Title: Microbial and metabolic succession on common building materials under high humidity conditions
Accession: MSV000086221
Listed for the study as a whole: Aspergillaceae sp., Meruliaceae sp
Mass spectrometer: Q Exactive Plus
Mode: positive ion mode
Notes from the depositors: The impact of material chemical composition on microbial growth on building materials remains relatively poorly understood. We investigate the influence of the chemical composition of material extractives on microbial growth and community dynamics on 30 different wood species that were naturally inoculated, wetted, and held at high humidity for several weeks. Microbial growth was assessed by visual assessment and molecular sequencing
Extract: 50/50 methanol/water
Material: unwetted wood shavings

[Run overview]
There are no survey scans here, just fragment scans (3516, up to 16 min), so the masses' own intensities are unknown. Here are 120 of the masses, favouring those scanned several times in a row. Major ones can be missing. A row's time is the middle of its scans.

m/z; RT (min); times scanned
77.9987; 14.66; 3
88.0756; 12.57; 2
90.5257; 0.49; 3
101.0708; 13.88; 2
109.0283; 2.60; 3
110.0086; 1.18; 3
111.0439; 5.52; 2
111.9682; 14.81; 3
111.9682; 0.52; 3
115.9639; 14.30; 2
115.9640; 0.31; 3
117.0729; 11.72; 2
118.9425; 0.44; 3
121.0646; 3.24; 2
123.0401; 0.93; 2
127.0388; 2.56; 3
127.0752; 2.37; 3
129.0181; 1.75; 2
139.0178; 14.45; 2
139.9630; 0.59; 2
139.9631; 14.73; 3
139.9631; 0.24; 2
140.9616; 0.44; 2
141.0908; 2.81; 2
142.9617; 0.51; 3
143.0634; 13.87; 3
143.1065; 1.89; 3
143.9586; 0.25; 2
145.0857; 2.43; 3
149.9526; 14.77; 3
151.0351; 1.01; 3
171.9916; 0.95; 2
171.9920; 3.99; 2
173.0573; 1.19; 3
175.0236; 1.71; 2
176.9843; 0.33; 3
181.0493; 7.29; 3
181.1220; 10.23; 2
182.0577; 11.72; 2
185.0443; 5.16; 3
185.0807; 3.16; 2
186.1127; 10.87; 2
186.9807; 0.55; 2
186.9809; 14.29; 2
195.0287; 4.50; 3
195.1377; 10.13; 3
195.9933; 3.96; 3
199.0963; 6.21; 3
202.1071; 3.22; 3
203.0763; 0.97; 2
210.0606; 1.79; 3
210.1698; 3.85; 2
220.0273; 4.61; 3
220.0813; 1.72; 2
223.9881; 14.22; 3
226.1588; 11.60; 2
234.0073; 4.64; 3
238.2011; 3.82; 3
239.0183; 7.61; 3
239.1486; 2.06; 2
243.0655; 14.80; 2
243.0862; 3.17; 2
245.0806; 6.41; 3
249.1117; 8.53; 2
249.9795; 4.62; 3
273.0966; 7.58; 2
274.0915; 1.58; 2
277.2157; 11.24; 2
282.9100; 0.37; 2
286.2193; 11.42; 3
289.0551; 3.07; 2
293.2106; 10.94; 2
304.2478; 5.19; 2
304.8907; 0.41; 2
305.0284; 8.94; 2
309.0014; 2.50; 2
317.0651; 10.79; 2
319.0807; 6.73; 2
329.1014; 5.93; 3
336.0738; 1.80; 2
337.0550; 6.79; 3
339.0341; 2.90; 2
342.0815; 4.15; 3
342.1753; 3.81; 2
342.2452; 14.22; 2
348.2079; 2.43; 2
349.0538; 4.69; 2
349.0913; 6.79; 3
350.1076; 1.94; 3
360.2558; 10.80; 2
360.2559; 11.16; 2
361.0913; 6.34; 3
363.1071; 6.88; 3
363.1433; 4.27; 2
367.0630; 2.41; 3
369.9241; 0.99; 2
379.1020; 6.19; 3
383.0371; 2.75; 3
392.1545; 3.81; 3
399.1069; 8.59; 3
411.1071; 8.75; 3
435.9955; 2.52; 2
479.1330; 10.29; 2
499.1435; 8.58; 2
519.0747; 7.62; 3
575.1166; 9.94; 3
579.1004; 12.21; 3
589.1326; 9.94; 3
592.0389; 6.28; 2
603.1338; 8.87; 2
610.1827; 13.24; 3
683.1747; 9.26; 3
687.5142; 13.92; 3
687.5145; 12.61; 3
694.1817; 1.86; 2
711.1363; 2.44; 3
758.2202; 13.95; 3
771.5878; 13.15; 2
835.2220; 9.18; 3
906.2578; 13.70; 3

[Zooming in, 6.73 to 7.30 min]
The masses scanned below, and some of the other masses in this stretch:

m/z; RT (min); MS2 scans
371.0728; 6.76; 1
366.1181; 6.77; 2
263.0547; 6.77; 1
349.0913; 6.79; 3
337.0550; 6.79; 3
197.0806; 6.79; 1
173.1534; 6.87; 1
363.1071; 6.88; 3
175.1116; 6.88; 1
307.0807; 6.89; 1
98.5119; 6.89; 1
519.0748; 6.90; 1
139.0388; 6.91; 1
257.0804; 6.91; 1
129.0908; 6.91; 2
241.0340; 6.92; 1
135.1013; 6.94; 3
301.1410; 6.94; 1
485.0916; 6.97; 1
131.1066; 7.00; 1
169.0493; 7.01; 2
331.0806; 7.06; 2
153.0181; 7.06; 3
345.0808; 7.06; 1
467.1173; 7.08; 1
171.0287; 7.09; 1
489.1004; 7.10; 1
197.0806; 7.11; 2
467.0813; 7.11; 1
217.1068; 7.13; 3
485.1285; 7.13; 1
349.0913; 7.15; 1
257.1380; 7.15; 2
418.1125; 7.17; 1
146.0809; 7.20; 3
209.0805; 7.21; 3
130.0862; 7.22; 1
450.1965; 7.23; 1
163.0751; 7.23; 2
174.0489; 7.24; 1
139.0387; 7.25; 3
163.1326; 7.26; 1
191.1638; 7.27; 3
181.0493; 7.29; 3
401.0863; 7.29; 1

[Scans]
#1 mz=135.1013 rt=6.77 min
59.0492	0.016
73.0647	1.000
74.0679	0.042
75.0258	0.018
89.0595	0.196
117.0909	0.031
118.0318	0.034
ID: Likely 2-(2-Ethoxyethoxy)ethanol, CCOCCOCCO (C6H14O3, [M+H]+). Likely class: Organooxygen compounds.
Annotated peaks: 73.0647 C4H9O+ (*CCOCC) | 89.0595 C4H9O2+ (C2H6O lost)
Candidates for C6H14O3 [M+H]+, with the chance of each: 2-(2-Ethoxyethoxy)ethanol, CCOCCOCCO, p=80% | none of these, p=20%

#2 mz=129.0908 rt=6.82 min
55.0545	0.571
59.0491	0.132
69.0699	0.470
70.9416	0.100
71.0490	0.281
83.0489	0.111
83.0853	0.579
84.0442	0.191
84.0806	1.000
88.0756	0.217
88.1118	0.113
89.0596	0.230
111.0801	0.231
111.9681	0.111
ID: Precursor loses H2O to 111.0801, CH2O2 to 83.0853, C2H6O to 83.0489, C2H4O2 to 69.0699. Small ions: 89.0596 C4H9O2+, 88.0756 C4H10NO+, 84.0806 C5H10N+, 84.0442 C4H6NO+, 83.0853 C6H11+, 71.0490 C4H7O+, 69.0699 C5H9+, 59.0491 C3H7O+, 55.0545 C4H7+.

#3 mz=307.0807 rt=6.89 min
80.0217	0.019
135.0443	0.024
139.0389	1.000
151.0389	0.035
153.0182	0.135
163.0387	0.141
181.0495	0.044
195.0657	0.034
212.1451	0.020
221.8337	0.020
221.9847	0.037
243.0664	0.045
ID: Formula C15H14O7, ion [M+H]+. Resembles Epigallocatechin (Oc1cc(O)c2c(c1)OC(c1cc(O)c(O)c(O)c1)C(O)C2) but not peak for peak; possibly an isomer.
Annotated peaks: 135.0443 C8H7O2+ (C7H8O5 lost) | 139.0389 C7H7O3+ (C8H8O4 lost) | 151.0389 C8H7O3+ (C7H8O4 lost) | 163.0387 C9H7O3+ (C6H8O4 lost) | 181.0495 C9H9O4+ (C6H6O3 lost) | 195.0657 C10H11O4+ (C5H4O3 lost)

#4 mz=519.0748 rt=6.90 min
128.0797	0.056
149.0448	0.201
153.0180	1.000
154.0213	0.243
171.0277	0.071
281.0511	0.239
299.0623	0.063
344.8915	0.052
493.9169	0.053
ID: C21H20NaO14+; most likely C21H20O14 as [M+Na]+. No structure assigned.
Annotated peaks: 149.0448 C5H9O5+ | 153.0180 C7H5O4+ | 171.0277 C7H7O5+ | 281.0511 C9H13O10+
Candidates for C21H20O14 [M+Na]+, with the chance of each: 3,4-di-O-galloylquinic acid, O=C(OC1CC(O)(C(=O)O)CC(O)C1OC(=O)c1cc(O)c(O)c(O)c1)c1cc(O)c(O)c(O)c1, p=6% | O=C(OC1CC(O)(C(=O)O)CC(OC(=O)c2cc(O)c(O)c(O)c2)C1O)c1cc(O)c(O)c(O)c1, p=4% | none of these, p=90%

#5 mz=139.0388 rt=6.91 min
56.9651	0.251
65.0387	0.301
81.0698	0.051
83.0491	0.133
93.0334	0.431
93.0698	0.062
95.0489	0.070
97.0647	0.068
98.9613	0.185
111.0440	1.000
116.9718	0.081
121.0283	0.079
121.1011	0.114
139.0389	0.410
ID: Tentatively 3,4-Dihydroxybenzaldehyde, O=Cc1ccc(O)c(O)c1 (C7H6O3, [M+H]+).
Annotated peaks: 65.0387 C5H5+ (C2H2O3 lost) | 83.0491 C5H7O+ (C2O2 lost) | 93.0334 C6H5O+ (CH2O2 lost) | 95.0489 C6H7O+ (CO2 lost) | 111.0440 C6H7O2+ (CO lost) | 121.0283 C7H5O2+ (H2O lost) | 139.0389 C7H7O3+ precursor
Candidates for C7H6O3 [M+H]+, with the chance of each: 3,4-Dihydroxybenzaldehyde, O=Cc1ccc(O)c(O)c1, p=60% | 2,3-Dihydroxybenzaldehyde, O=Cc1cccc(O)c1O, p=6% | 2,5-Dihydroxybenzaldehyde, O=Cc1cc(O)ccc1O, p=4% | none of these, p=30%

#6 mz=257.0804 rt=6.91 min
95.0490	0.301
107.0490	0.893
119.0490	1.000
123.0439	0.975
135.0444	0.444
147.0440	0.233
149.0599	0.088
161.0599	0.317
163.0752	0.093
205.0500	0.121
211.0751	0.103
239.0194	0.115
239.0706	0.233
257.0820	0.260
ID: C15H13O4+; most likely C15H12O4 as [M+H]+. No structure assigned.
Annotated peaks: 95.0490 C6H7O+ (C9H6O3 lost) | 107.0490 C7H7O+ (C8H6O3 lost) | 119.0490 C8H7O+ (C7H6O3 lost) | 123.0439 C7H7O2+ (C8H6O2 lost) | 135.0444 C8H7O2+ (C7H6O2 lost) | 147.0440 C9H7O2+ (C6H6O2 lost) | 149.0599 C9H9O2+ (C6H4O2 lost) | 161.0599 C10H9O2+ (C5H4O2 lost) | 205.0500 C11H9O4+ (C4H4 lost) | 211.0751 C14H11O2+ (CH2O2 lost) | 239.0706 C15H11O3+ (H2O lost) | 257.0820 C15H13O4+ precursor

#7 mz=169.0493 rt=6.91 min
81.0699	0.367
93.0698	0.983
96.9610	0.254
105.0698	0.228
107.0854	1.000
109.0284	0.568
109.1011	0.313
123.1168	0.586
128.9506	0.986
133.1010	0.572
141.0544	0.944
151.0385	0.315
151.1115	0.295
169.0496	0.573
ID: C8H9O4+; most likely C8H8O4 as [M+H]+. No structure assigned. Much of the strong signal is not assigned to this ion.

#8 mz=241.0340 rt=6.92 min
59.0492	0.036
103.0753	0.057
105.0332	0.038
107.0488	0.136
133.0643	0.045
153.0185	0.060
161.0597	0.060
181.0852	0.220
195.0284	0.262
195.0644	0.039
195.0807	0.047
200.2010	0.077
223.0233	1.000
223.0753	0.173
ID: C10H9O7+; most likely C10H8O7 as [M+H]+. No structure assigned.
Annotated peaks: 107.0488 C7H7O+ (C3H2O6 lost) | 153.0185 C7H5O4+ (C3H4O3 lost) | 195.0284 C9H7O5+ (CH2O2 lost) | 223.0233 C10H7O6+ (H2O lost)

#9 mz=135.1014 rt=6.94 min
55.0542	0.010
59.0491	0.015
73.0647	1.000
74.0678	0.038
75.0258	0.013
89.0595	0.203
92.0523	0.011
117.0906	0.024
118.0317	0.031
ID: Ion formula C6H15O3+; adduct and structure open. Likely class: Organooxygen compounds.
Annotated peaks: 73.0647 C4H9O+ (C2H6O2 lost) | 89.0595 C4H9O2+ (C2H6O lost)

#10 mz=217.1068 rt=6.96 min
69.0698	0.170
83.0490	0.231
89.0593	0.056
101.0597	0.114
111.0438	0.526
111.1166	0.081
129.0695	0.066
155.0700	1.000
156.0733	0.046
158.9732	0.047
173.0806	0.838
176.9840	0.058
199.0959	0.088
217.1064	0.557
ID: Ion formula C10H17O5+; adduct and structure open.
Annotated peaks: 69.0698 C5H9+ (C5H8O5 lost) | 83.0490 C5H7O+ (C5H10O4 lost) | 89.0593 C4H9O2+ (C6H8O3 lost) | 101.0597 C5H9O2+ (C5H8O3 lost) | 111.0438 C6H7O2+ (C4H10O3 lost) | 111.1166 C8H15+ (C2H2O5 lost) | 155.0700 C8H11O3+ (C2H6O2 lost) | 173.0806 C8H13O4+ (C2H4O lost) | 199.0959 C10H15O4+ (H2O lost) | 217.1064 C10H17O5+ precursor

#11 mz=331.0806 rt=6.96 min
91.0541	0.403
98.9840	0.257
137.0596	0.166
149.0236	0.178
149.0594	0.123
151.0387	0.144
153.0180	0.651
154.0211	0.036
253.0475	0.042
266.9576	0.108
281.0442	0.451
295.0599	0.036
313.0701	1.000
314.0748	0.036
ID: Ion formula C17H15O7+; adduct and structure open.
Annotated peaks: 91.0541 C7H7+ | 137.0596 C8H9O2+ (C9H6O5 lost) | 149.0236 C8H5O3+ (C9H10O4 lost) | 149.0594 C9H9O2+ (C8H6O5 lost) | 151.0387 C8H7O3+ (C9H8O4 lost) | 153.0180 C7H5O4+ (C10H10O3 lost) | 281.0442 C16H9O5+ | 313.0701 C17H13O6+ (H2O lost)

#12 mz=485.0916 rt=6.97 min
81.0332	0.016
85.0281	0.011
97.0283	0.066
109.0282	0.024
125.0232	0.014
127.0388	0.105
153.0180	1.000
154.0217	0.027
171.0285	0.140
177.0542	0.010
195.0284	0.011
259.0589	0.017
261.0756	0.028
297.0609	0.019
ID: [M+H]+ of [3,4,5-trihydroxy-6-(3,4,5-trihydroxybenzoyl)oxyoxan-2-yl]methyl 3,4,5-trihydroxybenzoate (C20H20O14); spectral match. O=C(OCC1OC(OC(=O)c2cc(O)c(O)c(O)c2)C(O)C(O)C1O)c1cc(O)c(O)c(O)c1 Stereochemistry is not determined. Class: Tannins.
Annotated peaks: 81.0332 C5H5O+ | 85.0281 C4H5O2+ | 97.0283 C5H5O2+ | 109.0282 C6H5O2+ | 127.0388 C6H7O3+ | 153.0180 C7H5O4+ | 171.0285 C7H7O5+ | 195.0284 C9H7O5+ | 297.0609 C13H13O8+ (C7H8O6 lost)

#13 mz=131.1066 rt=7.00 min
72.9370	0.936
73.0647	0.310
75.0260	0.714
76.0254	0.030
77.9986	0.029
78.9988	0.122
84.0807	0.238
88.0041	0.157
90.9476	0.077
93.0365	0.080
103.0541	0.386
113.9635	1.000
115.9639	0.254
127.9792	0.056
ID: Small ions: 84.0807 C5H10N+, 73.0647 C4H9O+.

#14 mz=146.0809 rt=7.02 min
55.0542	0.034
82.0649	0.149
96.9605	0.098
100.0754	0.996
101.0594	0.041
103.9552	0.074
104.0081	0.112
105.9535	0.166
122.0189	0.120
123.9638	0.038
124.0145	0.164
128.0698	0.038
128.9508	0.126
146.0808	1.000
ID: C6H12NO3+; most likely C6H11NO3 as [M+H]+. No structure assigned.
Annotated peaks: 82.0649 C5H8N+ (CH2O2 + H2O lost) | 100.0754 C5H10NO+ (CH2O2 lost) | 101.0594 C5H9O2+ (CH3NO lost) | 146.0808 C6H12NO3+ precursor
Candidates for C6H11NO3 [M+H]+, with the chance of each: CN1CC(O)CC1C(=O)O, p=6% | O=C(O)C1CCC(O)CN1, p=6% | O=C(O)C1CC(O)CCN1, p=3% | none of these, p=85%

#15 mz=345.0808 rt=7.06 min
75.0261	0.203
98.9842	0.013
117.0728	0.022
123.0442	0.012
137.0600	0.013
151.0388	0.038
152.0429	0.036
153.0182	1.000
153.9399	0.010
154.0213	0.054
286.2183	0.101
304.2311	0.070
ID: [M+H]+ of C14H16O10; probably Theogallin, O=C(OC1CC(O)(C(=O)O)CC(O)C1O)c1cc(O)c(O)c(O)c1 or a near isomer.
Annotated peaks: 153.0182 C7H5O4+ (C7H12O6 lost)
Candidates, with the chance of each: Theogallin, O=C(OC1CC(O)(C(=O)O)CC(O)C1O)c1cc(O)c(O)c(O)c1 as [M+H]+, p=23% | O=C(OC1(C(=O)O)CC(O)C(O)C(O)C1)c1cc(O)c(O)c(O)c1 as [M+H]+, p=8% | 4-O-Galloylquinic acid, O=C(OC1C(O)CC(O)(C(=O)O)CC1O)c1cc(O)c(O)c(O)c1 as [M+H]+, p=4% | O=C(OCC1OC(O)(CO)C(O)C(O)C1O)c1cc(O)c(O)c(O)c1 as [M+H-H2O]+, p=4% | galloylquinic acid, O=C(c1cc(O)c(O)c(O)c1)C1C(O)C(O)C(O)CC1(O)C(=O)O as [M+H]+, p=3% | none of these, p=58%

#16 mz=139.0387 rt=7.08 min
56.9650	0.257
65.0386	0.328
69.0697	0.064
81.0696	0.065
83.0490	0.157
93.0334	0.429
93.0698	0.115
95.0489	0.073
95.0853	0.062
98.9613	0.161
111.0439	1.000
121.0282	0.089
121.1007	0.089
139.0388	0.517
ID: Ion formula C7H7O3+; adduct and structure open. Possibly formed in the source.
Annotated peaks: 65.0386 C5H5+ (C2H2O3 lost) | 83.0490 C5H7O+ (C2O2 lost) | 93.0334 C6H5O+ (CH2O2 lost) | 95.0489 C6H7O+ (CO2 lost) | 111.0439 C6H7O2+ (CO lost) | 121.0282 C7H5O2+ (H2O lost) | 139.0388 C7H7O3+ precursor

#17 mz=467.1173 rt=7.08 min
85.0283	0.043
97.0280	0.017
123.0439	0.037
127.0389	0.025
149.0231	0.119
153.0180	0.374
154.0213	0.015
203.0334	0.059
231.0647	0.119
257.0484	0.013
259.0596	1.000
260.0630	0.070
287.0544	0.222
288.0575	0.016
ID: [M+H]+ of C21H22O12: Taxifolin 7-glucoside, O=C1c2c(O)cc(OC3OC(CO)C(O)C(O)C3O)cc2OC(c2ccc(O)c(O)c2)C1O, or an isomer much like it. Likely class: Flavonoids.
Annotated peaks: 85.0283 C4H5O2+ | 149.0231 C8H5O3+ | 153.0180 C7H5O4+ | 203.0334 C11H7O4+ | 231.0647 C13H11O4+ | 259.0596 C14H11O5+ | 287.0544 C15H11O6+ (C6H12O6 lost)
Candidates for C21H22O12 [M+H]+, with the chance of each: Taxifolin 7-glucoside, O=C1c2c(O)cc(OC3OC(CO)C(O)C(O)C3O)cc2OC(c2ccc(O)c(O)c2)C1O, p=9% | Taxifolin-3-glucoside, O=C1c2c(O)cc(O)cc2OC(c2ccc(O)c(O)c2)C1OC1OC(CO)C(O)C(O)C1O, p=5% | O=C1c2c(O)cc(O)cc2OC(c2ccc(O)c(OC3OC(CO)C(O)C(O)C3O)c2)C1O, p=4% | none of these, p=82%

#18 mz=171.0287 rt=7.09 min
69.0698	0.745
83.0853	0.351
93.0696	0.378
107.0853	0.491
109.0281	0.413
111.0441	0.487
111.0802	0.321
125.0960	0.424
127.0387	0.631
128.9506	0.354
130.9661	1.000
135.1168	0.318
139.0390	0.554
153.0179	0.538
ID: Ion formula C7H7O5+; adduct and structure open. Much of the strong signal is not assigned to this ion.

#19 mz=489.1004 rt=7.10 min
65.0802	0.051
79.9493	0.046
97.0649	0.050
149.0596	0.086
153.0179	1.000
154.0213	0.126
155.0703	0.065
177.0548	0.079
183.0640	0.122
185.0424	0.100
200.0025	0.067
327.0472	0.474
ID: Appears at about the same time as scan 17, and the two masses fit one molecule, C21H22O12, as [M+H]+ there and [M+Na]+ here. [M+Na]+ of C21H22O12: Taxifolin 7-glucoside, O=C1c2c(O)cc(OC3OC(CO)C(O)C(O)C3O)cc2OC(c2ccc(O)c(O)c2)C1O, or an isomer much like it. Likely class: Flavonoids. This ion alone may not settle the call.
Annotated peaks: 97.0649 C6H9O+ | 149.0596 C9H9O2+ | 153.0179 C7H5O4+ | 155.0703 C8H11O3+ | 177.0548 C10H9O3+ | 183.0640 C9H11O4+ | 185.0424 C6H10NaO5+ | 327.0472 C15H12NaO7+ (C6H10O5 lost)

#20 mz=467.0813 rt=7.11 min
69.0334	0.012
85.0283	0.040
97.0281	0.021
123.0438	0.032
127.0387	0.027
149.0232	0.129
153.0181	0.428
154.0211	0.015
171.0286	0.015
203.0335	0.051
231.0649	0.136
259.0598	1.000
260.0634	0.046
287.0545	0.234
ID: Tentative composition C20H19O13+.
Annotated peaks: 85.0283 C4H5O2+ | 149.0232 C8H5O3+ | 153.0181 C7H5O4+ | 203.0335 C11H7O4+ | 231.0649 C13H11O4+ | 259.0598 C14H11O5+ | 287.0545 C15H11O6+ (C5H8O7 lost)

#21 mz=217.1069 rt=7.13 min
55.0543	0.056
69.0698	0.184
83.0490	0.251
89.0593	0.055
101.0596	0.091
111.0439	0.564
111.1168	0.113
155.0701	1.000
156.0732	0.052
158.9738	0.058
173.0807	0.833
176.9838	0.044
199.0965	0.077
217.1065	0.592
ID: Ion formula C10H17O5+; adduct and structure open.
Annotated peaks: 55.0543 C4H7+ (C6H10O5 lost) | 69.0698 C5H9+ (C5H8O5 lost) | 83.0490 C5H7O+ (C5H10O4 lost) | 89.0593 C4H9O2+ (C6H8O3 lost) | 101.0596 C5H9O2+ (C5H8O3 lost) | 111.0439 C6H7O2+ (C4H10O3 lost) | 111.1168 C8H15+ (C2H2O5 lost) | 155.0701 C8H11O3+ (C2H6O2 lost) | 173.0807 C8H13O4+ (C2H4O lost) | 199.0965 C10H15O4+ (H2O lost) | 217.1065 C10H17O5+ precursor

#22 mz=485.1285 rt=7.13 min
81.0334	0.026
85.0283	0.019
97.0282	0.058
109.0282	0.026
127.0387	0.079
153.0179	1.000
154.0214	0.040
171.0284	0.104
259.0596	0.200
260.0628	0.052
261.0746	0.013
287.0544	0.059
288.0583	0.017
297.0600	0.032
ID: Ion formula C21H25O13+; adduct and structure open. Likely class: Organooxygen compounds.
Annotated peaks: 97.0282 C5H5O2+ | 127.0387 C6H7O3+ | 153.0179 C7H5O4+ | 171.0284 C7H7O5+ | 259.0596 C14H11O5+ | 287.0544 C15H11O6+ (C6H14O7 lost)

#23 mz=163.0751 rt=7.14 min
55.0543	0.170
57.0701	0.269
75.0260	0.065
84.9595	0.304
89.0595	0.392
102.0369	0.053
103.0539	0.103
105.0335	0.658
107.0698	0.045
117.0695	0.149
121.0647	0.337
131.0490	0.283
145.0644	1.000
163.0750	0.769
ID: Ion formula C10H11O2+; adduct and structure open.
Annotated peaks: 55.0543 C4H7+ (C6H4O2 lost) | 103.0539 C8H7+ (C2H4O2 lost) | 105.0335 C7H5O+ (C3H6O lost) | 117.0695 C9H9+ (CH2O2 lost) | 121.0647 C8H9O+ (C2H2O lost) | 131.0490 C9H7O+ (CH4O lost) | 145.0644 C10H9O+ (H2O lost) | 163.0750 C10H11O2+ precursor

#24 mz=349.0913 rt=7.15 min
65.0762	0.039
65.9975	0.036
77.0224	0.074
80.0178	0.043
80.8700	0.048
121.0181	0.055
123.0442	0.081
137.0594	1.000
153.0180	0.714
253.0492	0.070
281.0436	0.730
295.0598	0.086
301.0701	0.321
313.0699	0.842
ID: C17H17O8+; most likely C17H16O8 as [M+H]+. No structure assigned.
Annotated peaks: 77.0224 C2H5O3+ | 123.0442 C7H7O2+ | 137.0594 C8H9O2+ | 153.0180 C7H5O4+ (C10H12O4 lost) | 253.0492 C15H9O4+ | 281.0436 C16H9O5+ | 295.0598 C17H11O5+ (3 H2O lost) | 301.0701 C16H13O6+ (CH4O2 lost) | 313.0699 C17H13O6+ (2 H2O lost)

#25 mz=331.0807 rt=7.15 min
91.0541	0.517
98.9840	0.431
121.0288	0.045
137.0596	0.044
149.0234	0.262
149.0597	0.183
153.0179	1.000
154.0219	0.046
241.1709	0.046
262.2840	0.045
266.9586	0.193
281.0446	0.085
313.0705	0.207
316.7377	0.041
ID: Ion formula C17H15O7+; adduct and structure open.
Annotated peaks: 91.0541 C7H7+ | 121.0288 C7H5O2+ | 137.0596 C8H9O2+ (C9H6O5 lost) | 149.0234 C8H5O3+ (C9H10O4 lost) | 149.0597 C9H9O2+ (C8H6O5 lost) | 153.0179 C7H5O4+ (C10H10O3 lost) | 281.0446 C16H9O5+ | 313.0705 C17H13O6+ (H2O lost)

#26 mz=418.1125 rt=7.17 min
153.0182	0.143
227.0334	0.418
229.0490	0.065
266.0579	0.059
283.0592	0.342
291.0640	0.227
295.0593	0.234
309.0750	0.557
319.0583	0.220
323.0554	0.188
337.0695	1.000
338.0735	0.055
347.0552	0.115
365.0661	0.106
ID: Tentative composition C20H20NO9+.
Annotated peaks: 153.0182 C7H5O4+ | 227.0334 C13H7O4+ (C7H13NO5 lost) | 229.0490 C13H9O4+ (C7H11NO5 lost) | 283.0592 C16H11O5+ (C4H9NO4 lost) | 291.0640 C18H11O4+ | 295.0593 C17H11O5+ (C3H9NO4 lost) | 309.0750 C18H13O5+ (C2H7NO4 lost) | 319.0583 C19H11O5+ | 323.0554 C18H11O6+ | 337.0695 C19H13O6+ | 347.0552 C20H11O6+ | 365.0661 C20H13O7+ (2 H2O + NH3 lost)

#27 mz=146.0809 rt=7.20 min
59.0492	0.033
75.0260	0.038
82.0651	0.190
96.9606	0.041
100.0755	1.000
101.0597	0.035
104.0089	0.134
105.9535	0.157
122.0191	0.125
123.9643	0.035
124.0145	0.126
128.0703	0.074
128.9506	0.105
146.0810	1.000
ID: C6H12NO3+; most likely C6H11NO3 as [M+H]+. No structure assigned. Likely class: Carboxylic acids and derivatives.
Annotated peaks: 82.0651 C5H8N+ (CH2O2 + H2O lost) | 100.0755 C5H10NO+ (CH2O2 lost) | 128.0703 C6H10NO2+ (H2O lost) | 146.0810 C6H12NO3+ precursor
Candidates for C6H11NO3 [M+H]+, with the chance of each: CN1CC(O)CC1C(=O)O, p=6% | O=C(O)C1CCC(O)CN1, p=6% | O=C(O)C1CC(O)CCN1, p=3% | none of these, p=85%

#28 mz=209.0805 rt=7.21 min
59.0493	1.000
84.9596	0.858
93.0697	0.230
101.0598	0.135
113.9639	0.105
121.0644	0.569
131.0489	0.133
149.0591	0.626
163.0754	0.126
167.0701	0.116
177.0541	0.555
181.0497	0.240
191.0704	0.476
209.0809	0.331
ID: Ion formula C11H13O4+; adduct and structure open.
Annotated peaks: 59.0493 C3H7O+ (C8H6O3 lost) | 93.0697 C7H9+ (C4H4O4 lost) | 101.0598 C5H9O2+ (C6H4O2 lost) | 121.0644 C8H9O+ (C3H4O3 lost) | 131.0489 C9H7O+ (C2H6O3 lost) | 149.0591 C9H9O2+ (C2H4O2 lost) | 163.0754 C10H11O2+ (CH2O2 lost) | 167.0701 C9H11O3+ (C2H2O lost) | 177.0541 C10H9O3+ (CH4O lost) | 181.0497 C9H9O4+ (C2H4 lost) | 191.0704 C11H11O3+ (H2O lost) | 209.0809 C11H13O4+ precursor
Candidates for C11H12O4 [M+H]+, with the chance of each: Sinapaldehyde, COc1cc(C=CC=O)cc(OC)c1O, p=19% | Methyl ferulate, COC(=O)C=Cc1ccc(O)c(OC)c1, p=6% | none of these, p=75%

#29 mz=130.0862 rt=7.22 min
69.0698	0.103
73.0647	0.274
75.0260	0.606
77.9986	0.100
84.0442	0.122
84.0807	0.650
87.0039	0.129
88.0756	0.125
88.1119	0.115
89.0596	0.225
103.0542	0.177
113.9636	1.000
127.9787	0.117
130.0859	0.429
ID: C6H12NO2+; most likely C6H11NO2 as [M+H]+. No structure assigned.

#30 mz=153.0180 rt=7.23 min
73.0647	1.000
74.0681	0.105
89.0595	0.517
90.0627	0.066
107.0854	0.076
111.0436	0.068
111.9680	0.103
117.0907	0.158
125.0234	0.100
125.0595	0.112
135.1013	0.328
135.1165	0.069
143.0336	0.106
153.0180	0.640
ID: Tentative composition C7H5O4+. Much of the strong signal is not assigned to this ion.

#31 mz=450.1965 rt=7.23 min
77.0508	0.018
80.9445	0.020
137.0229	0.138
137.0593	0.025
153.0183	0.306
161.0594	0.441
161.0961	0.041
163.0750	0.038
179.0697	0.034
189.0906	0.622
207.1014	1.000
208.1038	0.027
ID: Tentative composition C19H32NO11+.
Annotated peaks: 137.0229 C7H5O3+ | 153.0183 C7H5O4+ | 161.0594 C10H9O2+ | 161.0961 C11H13O+ | 189.0906 C12H13O2+ | 207.1014 C12H15O3+

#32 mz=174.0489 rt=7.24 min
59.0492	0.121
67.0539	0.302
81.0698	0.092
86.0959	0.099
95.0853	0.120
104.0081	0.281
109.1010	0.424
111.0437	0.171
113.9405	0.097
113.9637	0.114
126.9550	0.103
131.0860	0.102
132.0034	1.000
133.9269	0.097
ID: Unknown.

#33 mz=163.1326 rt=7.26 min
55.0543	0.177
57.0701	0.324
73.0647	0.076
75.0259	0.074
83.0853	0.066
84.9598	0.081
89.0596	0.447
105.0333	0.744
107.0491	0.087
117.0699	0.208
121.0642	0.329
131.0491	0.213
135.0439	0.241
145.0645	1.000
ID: C8H19O3+; most likely C8H18O3 as [M+H]+. No structure assigned. Much of the strong signal is not assigned to this ion.

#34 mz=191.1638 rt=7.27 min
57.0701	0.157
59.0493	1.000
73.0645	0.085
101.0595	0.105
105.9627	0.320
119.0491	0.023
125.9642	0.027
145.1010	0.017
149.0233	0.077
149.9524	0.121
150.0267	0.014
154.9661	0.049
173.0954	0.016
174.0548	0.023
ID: C10H23O3+; most likely C10H22O3 as [M+H]+. No structure assigned.
Annotated peaks: 57.0701 C4H9+ (C6H14O3 lost) | 59.0493 C3H7O+ (C7H16O2 lost) | 73.0645 C4H9O+ (C6H14O2 lost) | 101.0595 C5H9O2+
Candidates for C10H22O3 [M+H]+, with the chance of each: 1-(1-butoxypropan-2-yloxy)propan-2-ol, CCCCOCC(C)OCC(C)O, p=20% | 2-(2-butoxypropoxy)propan-1-ol, CCCCOC(C)COC(C)CO, p=4% | none of these, p=76%

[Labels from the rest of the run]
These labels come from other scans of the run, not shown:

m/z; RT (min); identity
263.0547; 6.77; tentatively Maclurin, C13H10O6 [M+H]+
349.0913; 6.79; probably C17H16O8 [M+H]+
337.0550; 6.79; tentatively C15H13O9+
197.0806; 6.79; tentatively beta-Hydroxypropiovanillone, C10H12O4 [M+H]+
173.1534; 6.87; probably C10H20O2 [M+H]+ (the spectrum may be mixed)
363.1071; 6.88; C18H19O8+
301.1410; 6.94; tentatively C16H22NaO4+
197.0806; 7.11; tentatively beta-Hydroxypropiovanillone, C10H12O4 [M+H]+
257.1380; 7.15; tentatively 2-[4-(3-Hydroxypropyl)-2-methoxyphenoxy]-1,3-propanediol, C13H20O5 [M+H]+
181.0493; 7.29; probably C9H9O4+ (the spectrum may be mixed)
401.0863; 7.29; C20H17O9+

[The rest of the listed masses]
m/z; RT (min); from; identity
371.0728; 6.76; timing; probably [M+Na]+ of the molecule that gives 349.0913 (C17H16O8)
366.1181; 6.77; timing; probably [M+NH4]+ of the molecule that gives 349.0913 (C17H16O8)
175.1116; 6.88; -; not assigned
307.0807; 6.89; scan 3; tentatively Epigallocatechin or an isomer, C15H14O7 [M+H]+
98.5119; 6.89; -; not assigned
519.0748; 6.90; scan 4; probably C21H20O14 [M+Na]+
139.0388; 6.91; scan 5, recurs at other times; tentatively 3,4-Dihydroxybenzaldehyde, C7H6O3 [M+H]+ (perhaps background, or a peak's tail)
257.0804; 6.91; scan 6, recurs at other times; probably C15H12O4 [M+H]+ (perhaps background, or a peak's tail)
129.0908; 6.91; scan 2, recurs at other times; not assigned (perhaps background, or a peak's tail)
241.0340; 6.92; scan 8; probably C10H8O7 [M+H]+
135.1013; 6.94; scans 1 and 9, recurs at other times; likely 2-(2-Ethoxyethoxy)ethanol, C6H14O3 [M+H]+, usually a lab contaminant (perhaps background, or a peak's tail)
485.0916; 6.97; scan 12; putatively [3,4,5-trihydroxy-6-(3,4,5-trihydroxybenzoyl)oxyoxan-2-yl]methyl 3,4,5-trihydroxybenzoate or an isomer, C20H20O14 [M+H]+
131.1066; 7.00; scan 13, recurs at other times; not assigned (perhaps background, or a peak's tail)
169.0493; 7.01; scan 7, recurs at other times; probably C8H8O4 [M+H]+ (the spectrum may be mixed) (perhaps background, or a peak's tail)
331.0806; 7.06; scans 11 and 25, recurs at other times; C17H15O7+ (perhaps background, or a peak's tail)
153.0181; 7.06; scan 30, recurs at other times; tentatively C7H5O4+ (the spectrum may be mixed) (perhaps background, or a peak's tail)
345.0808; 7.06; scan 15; likely Theogallin or an isomer, C14H16O10 [M+H]+
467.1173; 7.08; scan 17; Taxifolin 7-glucoside or an isomer, C21H22O12 [M+H]+
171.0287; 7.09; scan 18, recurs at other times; probably C7H7O5+ (the spectrum may be mixed) (perhaps background, or a peak's tail)
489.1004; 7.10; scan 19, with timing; probably [M+Na]+ of the molecule that gives 467.1173 (Taxifolin 7-glucoside or an isomer)
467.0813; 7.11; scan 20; tentatively C20H19O13+
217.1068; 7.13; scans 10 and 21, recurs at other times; C10H17O5+ (perhaps background, or a peak's tail)
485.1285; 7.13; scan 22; C21H25O13+
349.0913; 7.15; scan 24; probably C17H16O8 [M+H]+
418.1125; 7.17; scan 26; tentatively C20H20NO9+
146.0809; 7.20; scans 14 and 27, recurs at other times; probably C6H11NO3 [M+H]+ (perhaps background, or a peak's tail)
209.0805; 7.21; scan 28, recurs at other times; C11H13O4+ (perhaps background, or a peak's tail)
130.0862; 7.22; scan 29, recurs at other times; probably C6H11NO2 [M+H]+ (perhaps background, or a peak's tail)
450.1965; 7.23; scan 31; tentatively C19H32NO11+
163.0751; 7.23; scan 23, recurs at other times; C10H11O2+ (perhaps background, or a peak's tail)
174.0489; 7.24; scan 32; not assigned
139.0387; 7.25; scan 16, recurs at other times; C7H7O3+ (perhaps background, or a peak's tail)
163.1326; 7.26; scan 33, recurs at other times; probably C8H18O3 [M+H]+ (the spectrum may be mixed) (perhaps background, or a peak's tail)
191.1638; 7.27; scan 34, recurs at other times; probably C10H22O3 [M+H]+ (perhaps background, or a peak's tail)

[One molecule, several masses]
- At 6.79 min, 3 masses probably come from one molecule, C17H16O8: 349.0913 [M+H]+, 371.0728 [M+Na]+ and 366.1181 [M+NH4]+.
- At 7.08 min, 2 masses probably come from one molecule, Taxifolin 7-glucoside or an isomer (C21H22O12): 467.1173 [M+H]+ and 489.1004 [M+Na]+.